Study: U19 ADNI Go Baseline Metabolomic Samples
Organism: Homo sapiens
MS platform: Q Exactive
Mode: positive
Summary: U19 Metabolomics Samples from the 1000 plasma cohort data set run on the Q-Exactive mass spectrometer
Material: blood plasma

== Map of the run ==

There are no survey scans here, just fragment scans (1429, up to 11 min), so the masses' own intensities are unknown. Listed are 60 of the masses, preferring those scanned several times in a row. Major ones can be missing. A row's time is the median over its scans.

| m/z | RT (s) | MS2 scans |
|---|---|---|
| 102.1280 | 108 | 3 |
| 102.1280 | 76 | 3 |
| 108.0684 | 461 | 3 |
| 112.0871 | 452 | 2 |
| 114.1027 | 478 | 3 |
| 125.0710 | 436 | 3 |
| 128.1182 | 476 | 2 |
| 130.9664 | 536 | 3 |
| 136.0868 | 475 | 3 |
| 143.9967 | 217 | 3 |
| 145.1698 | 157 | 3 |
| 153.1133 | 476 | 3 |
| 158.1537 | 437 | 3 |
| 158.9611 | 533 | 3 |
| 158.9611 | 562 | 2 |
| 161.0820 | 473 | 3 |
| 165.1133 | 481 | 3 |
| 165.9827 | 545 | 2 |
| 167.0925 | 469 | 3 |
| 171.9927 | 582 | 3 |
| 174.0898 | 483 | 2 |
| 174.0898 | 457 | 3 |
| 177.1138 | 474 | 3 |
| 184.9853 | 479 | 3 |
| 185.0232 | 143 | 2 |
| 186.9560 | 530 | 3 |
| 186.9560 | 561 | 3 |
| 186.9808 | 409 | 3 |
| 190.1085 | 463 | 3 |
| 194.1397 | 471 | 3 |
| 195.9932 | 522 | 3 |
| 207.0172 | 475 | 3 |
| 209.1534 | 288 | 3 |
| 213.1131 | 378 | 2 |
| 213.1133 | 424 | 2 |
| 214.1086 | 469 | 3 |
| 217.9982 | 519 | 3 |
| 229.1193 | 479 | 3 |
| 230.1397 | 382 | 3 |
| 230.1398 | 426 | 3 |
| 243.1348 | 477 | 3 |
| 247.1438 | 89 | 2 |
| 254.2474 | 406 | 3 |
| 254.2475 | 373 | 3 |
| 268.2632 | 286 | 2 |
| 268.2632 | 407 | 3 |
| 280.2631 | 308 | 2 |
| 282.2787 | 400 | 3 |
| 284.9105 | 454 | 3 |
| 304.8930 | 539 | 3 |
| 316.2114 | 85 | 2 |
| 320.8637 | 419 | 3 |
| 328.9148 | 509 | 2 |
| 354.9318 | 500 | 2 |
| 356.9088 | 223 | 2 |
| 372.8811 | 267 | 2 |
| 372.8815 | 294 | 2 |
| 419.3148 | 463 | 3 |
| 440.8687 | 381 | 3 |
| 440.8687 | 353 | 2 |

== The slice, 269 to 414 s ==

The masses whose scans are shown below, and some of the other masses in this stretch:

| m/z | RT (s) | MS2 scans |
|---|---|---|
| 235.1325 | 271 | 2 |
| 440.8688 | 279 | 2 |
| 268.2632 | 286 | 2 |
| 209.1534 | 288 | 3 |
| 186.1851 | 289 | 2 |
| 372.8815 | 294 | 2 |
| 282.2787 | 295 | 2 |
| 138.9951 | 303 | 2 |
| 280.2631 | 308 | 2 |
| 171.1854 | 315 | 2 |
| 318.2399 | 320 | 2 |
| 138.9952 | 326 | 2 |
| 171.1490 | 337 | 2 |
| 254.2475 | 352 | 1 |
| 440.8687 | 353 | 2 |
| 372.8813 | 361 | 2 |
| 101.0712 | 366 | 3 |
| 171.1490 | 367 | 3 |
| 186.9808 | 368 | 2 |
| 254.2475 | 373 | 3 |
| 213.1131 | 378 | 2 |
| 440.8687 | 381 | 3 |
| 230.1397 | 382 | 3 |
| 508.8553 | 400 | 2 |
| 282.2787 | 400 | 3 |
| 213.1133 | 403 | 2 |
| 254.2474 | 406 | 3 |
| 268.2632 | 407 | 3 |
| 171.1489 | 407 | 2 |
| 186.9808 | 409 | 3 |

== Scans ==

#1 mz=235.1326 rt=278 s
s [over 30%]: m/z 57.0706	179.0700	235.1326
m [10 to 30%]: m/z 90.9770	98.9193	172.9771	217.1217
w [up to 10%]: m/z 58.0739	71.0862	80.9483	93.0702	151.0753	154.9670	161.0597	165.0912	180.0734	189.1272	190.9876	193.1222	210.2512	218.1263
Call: Likely formula C14H18O3 ([M+H]+, ion C14H19O3+).
Assigned peaks: 57.0706 C4H9+ | 71.0862 C5H11+ | 93.0702 C7H9+ | 151.0753 C9H11O2+ | 161.0597 C10H9O2+ | 165.0912 C10H13O2+ | 179.0700 C10H11O3+ | 189.1272 C13H17O+ | 193.1222 C12H17O2+ | 217.1217 C14H17O2+ | 235.1326 C14H19O3+ (precursor)
Candidates for C14H18O3 [M+H]+, with the chance of each: 7-tert-butyl-5,8-dihydroxy-3,4-dihydro-2H-naphthalen-1-one, CC(C)(C)c1cc(O)c2c(c1O)C(=O)CCC2 9% | 1-(3-acetyl-5-tert-butyl-2-hydroxyphenyl)ethanone, CC(=O)c1cc(C(C)(C)C)cc(C(C)=O)c1O 4% | CC(C)(C)c1cc(C(=O)O)c(O)c2c1CCC2 4% | none of these 83%

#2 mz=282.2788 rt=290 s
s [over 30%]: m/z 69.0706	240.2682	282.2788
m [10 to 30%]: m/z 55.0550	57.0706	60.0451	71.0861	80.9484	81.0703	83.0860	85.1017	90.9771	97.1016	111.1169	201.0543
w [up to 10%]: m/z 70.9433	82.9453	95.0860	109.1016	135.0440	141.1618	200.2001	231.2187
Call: Ion formula C18H36NO+; adduct and structure open.
Assigned peaks: 55.0550 C4H7+ | 57.0706 C4H9+ | 60.0451 C2H6NO+ | 69.0706 C5H9+ | 71.0861 C5H11+ | 81.0703 C6H9+ | 83.0860 C6H11+ | 85.1017 C6H13+ | 95.0860 C7H11+ | 97.1016 C7H13+ | 109.1016 C8H13+ | 111.1169 C8H15+ | 200.2001 C12H26NO+ | 240.2682 C16H34N+ | 282.2788 C18H36NO+ (precursor)

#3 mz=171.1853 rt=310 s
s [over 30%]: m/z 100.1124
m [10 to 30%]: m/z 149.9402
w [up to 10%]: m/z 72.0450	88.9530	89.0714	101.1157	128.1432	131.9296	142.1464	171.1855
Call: Likely formula C10H22N2 ([M+H]+, ion C10H23N2+).
Assigned peaks: 100.1124 C6H14N+ | 128.1432 C8H18N+ | 171.1855 C10H23N2+ (precursor)

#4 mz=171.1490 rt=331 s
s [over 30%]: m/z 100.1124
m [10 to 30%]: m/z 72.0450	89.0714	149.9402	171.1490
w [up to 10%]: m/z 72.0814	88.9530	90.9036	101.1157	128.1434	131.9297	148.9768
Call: Likely formula C9H18N2O ([M+H]+, ion C9H19N2O+).
Assigned peaks: 72.0450 C3H6NO+ | 72.0814 C4H10N+ | 89.0714 C3H9N2O+ | 100.1124 C6H14N+ | 128.1434 C8H18N+ | 171.1490 C9H19N2O+ (precursor)
Candidates for C9H18N2O [M+H]+, with the chance of each: 2-amino-N-cyclohexylpropanamide, CC(N)C(=O)NC1CCCCC1 21% | none of these 79%

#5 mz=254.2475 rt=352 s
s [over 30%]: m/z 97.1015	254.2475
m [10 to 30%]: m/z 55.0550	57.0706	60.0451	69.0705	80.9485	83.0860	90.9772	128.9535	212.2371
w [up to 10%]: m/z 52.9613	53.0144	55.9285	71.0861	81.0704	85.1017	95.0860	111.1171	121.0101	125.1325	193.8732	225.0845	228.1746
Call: Ion formula C16H32NO+; adduct and structure open.
Assigned peaks: 55.0550 C4H7+ | 57.0706 C4H9+ | 60.0451 C2H6NO+ | 69.0705 C5H9+ | 71.0861 C5H11+ | 81.0704 C6H9+ | 83.0860 C6H11+ | 85.1017 C6H13+ | 95.0860 C7H11+ | 97.1015 C7H13+ | 111.1171 C8H15+ | 125.1325 C9H17+ | 212.2371 C14H30N+ | 254.2475 C16H32NO+ (precursor)
Candidates, with the chance of each: N-[(Z)-tetradec-9-enyl]acetamide, CCCCC=CCCCCCCCCNC(C)=O as [M+H]+ 12% | N-(3-hydroxytetradecan-2-yl)acetamide, CCCCCCCCCCCC(O)C(C)NC(C)=O as [M+H-H2O]+ 7% | none of these 81%

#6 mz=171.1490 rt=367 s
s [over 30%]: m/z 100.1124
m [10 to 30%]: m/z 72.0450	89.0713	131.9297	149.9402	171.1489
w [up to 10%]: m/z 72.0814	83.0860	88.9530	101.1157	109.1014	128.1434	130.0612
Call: Likely formula C9H18N2O ([M+H]+, ion C9H19N2O+).
Assigned peaks: 72.0450 C3H6NO+ | 72.0814 C4H10N+ | 83.0860 C6H11+ | 89.0713 C3H9N2O+ | 100.1124 C6H14N+ | 109.1014 C8H13+ | 128.1434 C8H18N+ | 171.1489 C9H19N2O+ (precursor)
Candidates for C9H18N2O [M+H]+, with the chance of each: 2-amino-N-cyclohexylpropanamide, CC(N)C(=O)NC1CCCCC1 21% | none of these 79%

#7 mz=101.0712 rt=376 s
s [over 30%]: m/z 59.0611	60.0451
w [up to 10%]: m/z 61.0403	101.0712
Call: Ion formula C4H9N2O+; adduct and structure open. Likely class: Carboxylic acids and derivatives.
Assigned peaks: 59.0611 C2H7N2+ | 60.0451 C2H6NO+ | 101.0712 C4H9N2O+ (precursor)

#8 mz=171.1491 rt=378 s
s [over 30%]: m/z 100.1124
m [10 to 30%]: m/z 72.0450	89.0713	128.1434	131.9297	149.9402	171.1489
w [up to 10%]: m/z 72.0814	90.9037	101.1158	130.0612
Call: Likely formula C9H18N2O ([M+H]+, ion C9H19N2O+).
Assigned peaks: 72.0450 C3H6NO+ | 72.0814 C4H10N+ | 89.0713 C3H9N2O+ | 100.1124 C6H14N+ | 128.1434 C8H18N+ | 171.1489 C9H19N2O+ (precursor)
Candidates for C9H18N2O [M+H]+, with the chance of each: 2-amino-N-cyclohexylpropanamide, CC(N)C(=O)NC1CCCCC1 21% | none of these 79%

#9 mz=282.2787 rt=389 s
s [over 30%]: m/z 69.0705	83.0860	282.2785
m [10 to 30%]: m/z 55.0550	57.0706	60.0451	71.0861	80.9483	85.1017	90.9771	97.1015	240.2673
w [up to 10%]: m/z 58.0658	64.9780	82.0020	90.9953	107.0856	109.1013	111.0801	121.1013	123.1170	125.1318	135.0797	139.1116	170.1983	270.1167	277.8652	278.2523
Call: Ion formula C18H36NO+; adduct and structure open.
Assigned peaks: 55.0550 C4H7+ | 57.0706 C4H9+ | 58.0658 C3H8N+ | 60.0451 C2H6NO+ | 69.0705 C5H9+ | 71.0861 C5H11+ | 83.0860 C6H11+ | 85.1017 C6H13+ | 97.1015 C7H13+ | 107.0856 C8H11+ | 109.1013 C8H13+ | 111.0801 C7H11O+ | 121.1013 C9H13+ | 123.1170 C9H15+ | 125.1318 C9H17+ | 139.1116 C9H15O+ | 282.2785 C18H36NO+ (precursor)
Candidates, with the chance of each: CCCCCCC=CCCCCCCCCNC(C)=O as [M+H]+ (in silico) 8% | N-[(2S,3R)-3-hydroxyhexadecan-2-yl]acetamide, CCCCCCCCCCCCCC(O)C(C)NC(C)=O as [M+H-H2O]+ 4% | none of these 88%

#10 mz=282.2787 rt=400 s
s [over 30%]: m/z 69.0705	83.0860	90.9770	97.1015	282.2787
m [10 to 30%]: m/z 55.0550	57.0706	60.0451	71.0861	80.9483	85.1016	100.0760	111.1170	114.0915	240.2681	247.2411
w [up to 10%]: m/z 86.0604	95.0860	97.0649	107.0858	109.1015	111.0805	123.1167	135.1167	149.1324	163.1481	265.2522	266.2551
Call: Ion formula C18H36NO+; adduct and structure open.
Assigned peaks: 55.0550 C4H7+ | 57.0706 C4H9+ | 60.0451 C2H6NO+ | 69.0705 C5H9+ | 71.0861 C5H11+ | 83.0860 C6H11+ | 85.1016 C6H13+ | 86.0604 C4H8NO+ | 95.0860 C7H11+ | 97.0649 C6H9O+ | 97.1015 C7H13+ | 100.0760 C5H10NO+ | 107.0858 C8H11+ | 109.1015 C8H13+ | 111.0805 C7H11O+ | 111.1170 C8H15+ | 114.0915 C6H12NO+ | 123.1167 C9H15+ | 135.1167 C10H15+ | 149.1324 C11H17+ | 240.2681 C16H34N+ | 247.2411 C18H31+ | 265.2522 C18H33O+ | 282.2787 C18H36NO+ (precursor)

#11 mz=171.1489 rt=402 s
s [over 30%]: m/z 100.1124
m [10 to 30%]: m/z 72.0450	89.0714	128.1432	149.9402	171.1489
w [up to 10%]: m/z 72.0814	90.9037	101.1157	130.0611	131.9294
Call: Likely formula C9H18N2O ([M+H]+, ion C9H19N2O+).
Assigned peaks: 72.0450 C3H6NO+ | 72.0814 C4H10N+ | 89.0714 C3H9N2O+ | 100.1124 C6H14N+ | 128.1432 C8H18N+ | 171.1489 C9H19N2O+ (precursor)
Candidates for C9H18N2O [M+H]+, with the chance of each: 2-amino-N-cyclohexylpropanamide, CC(N)C(=O)NC1CCCCC1 21% | none of these 79%

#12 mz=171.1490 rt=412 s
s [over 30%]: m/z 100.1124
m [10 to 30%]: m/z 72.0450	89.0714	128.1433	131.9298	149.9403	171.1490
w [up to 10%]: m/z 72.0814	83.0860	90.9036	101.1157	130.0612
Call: Likely formula C9H18N2O ([M+H]+, ion C9H19N2O+).
Assigned peaks: 72.0450 C3H6NO+ | 72.0814 C4H10N+ | 83.0860 C6H11+ | 89.0714 C3H9N2O+ | 100.1124 C6H14N+ | 128.1433 C8H18N+ | 171.1490 C9H19N2O+ (precursor)
Candidates for C9H18N2O [M+H]+, with the chance of each: 2-amino-N-cyclohexylpropanamide, CC(N)C(=O)NC1CCCCC1 21% | none of these 79%

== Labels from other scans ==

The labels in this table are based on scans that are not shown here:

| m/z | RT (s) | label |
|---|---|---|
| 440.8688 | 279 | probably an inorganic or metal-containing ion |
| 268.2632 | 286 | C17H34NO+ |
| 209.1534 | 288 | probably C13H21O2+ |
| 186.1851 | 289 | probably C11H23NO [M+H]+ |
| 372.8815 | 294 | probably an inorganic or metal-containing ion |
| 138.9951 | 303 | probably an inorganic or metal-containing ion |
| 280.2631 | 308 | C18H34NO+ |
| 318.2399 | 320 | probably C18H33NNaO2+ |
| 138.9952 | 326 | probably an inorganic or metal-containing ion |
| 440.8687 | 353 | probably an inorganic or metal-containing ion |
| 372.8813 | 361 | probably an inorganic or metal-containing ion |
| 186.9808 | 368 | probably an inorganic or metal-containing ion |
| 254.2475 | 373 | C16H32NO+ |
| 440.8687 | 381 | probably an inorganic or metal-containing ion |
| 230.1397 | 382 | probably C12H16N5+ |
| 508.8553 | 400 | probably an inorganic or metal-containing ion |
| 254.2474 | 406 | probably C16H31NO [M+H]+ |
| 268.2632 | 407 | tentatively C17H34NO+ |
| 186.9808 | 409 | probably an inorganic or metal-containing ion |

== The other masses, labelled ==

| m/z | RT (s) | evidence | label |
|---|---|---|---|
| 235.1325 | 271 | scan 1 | probably C14H18O3 [M+H]+ |
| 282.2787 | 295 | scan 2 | C18H36NO+ |
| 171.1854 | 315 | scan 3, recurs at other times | probably C10H22N2 [M+H]+ (perhaps background, or a peak's tail) |
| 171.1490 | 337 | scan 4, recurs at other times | probably C9H18N2O [M+H]+ (perhaps background, or a peak's tail) |
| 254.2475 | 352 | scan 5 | C16H32NO+ |
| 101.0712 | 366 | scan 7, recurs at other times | C4H9N2O+ (perhaps background, or a peak's tail) |
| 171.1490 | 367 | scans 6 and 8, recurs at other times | probably C9H18N2O [M+H]+ (perhaps background, or a peak's tail) |
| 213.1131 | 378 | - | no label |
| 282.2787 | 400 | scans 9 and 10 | C18H36NO+ |
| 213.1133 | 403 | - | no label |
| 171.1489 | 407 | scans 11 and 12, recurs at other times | probably C9H18N2O [M+H]+ (perhaps background, or a peak's tail) |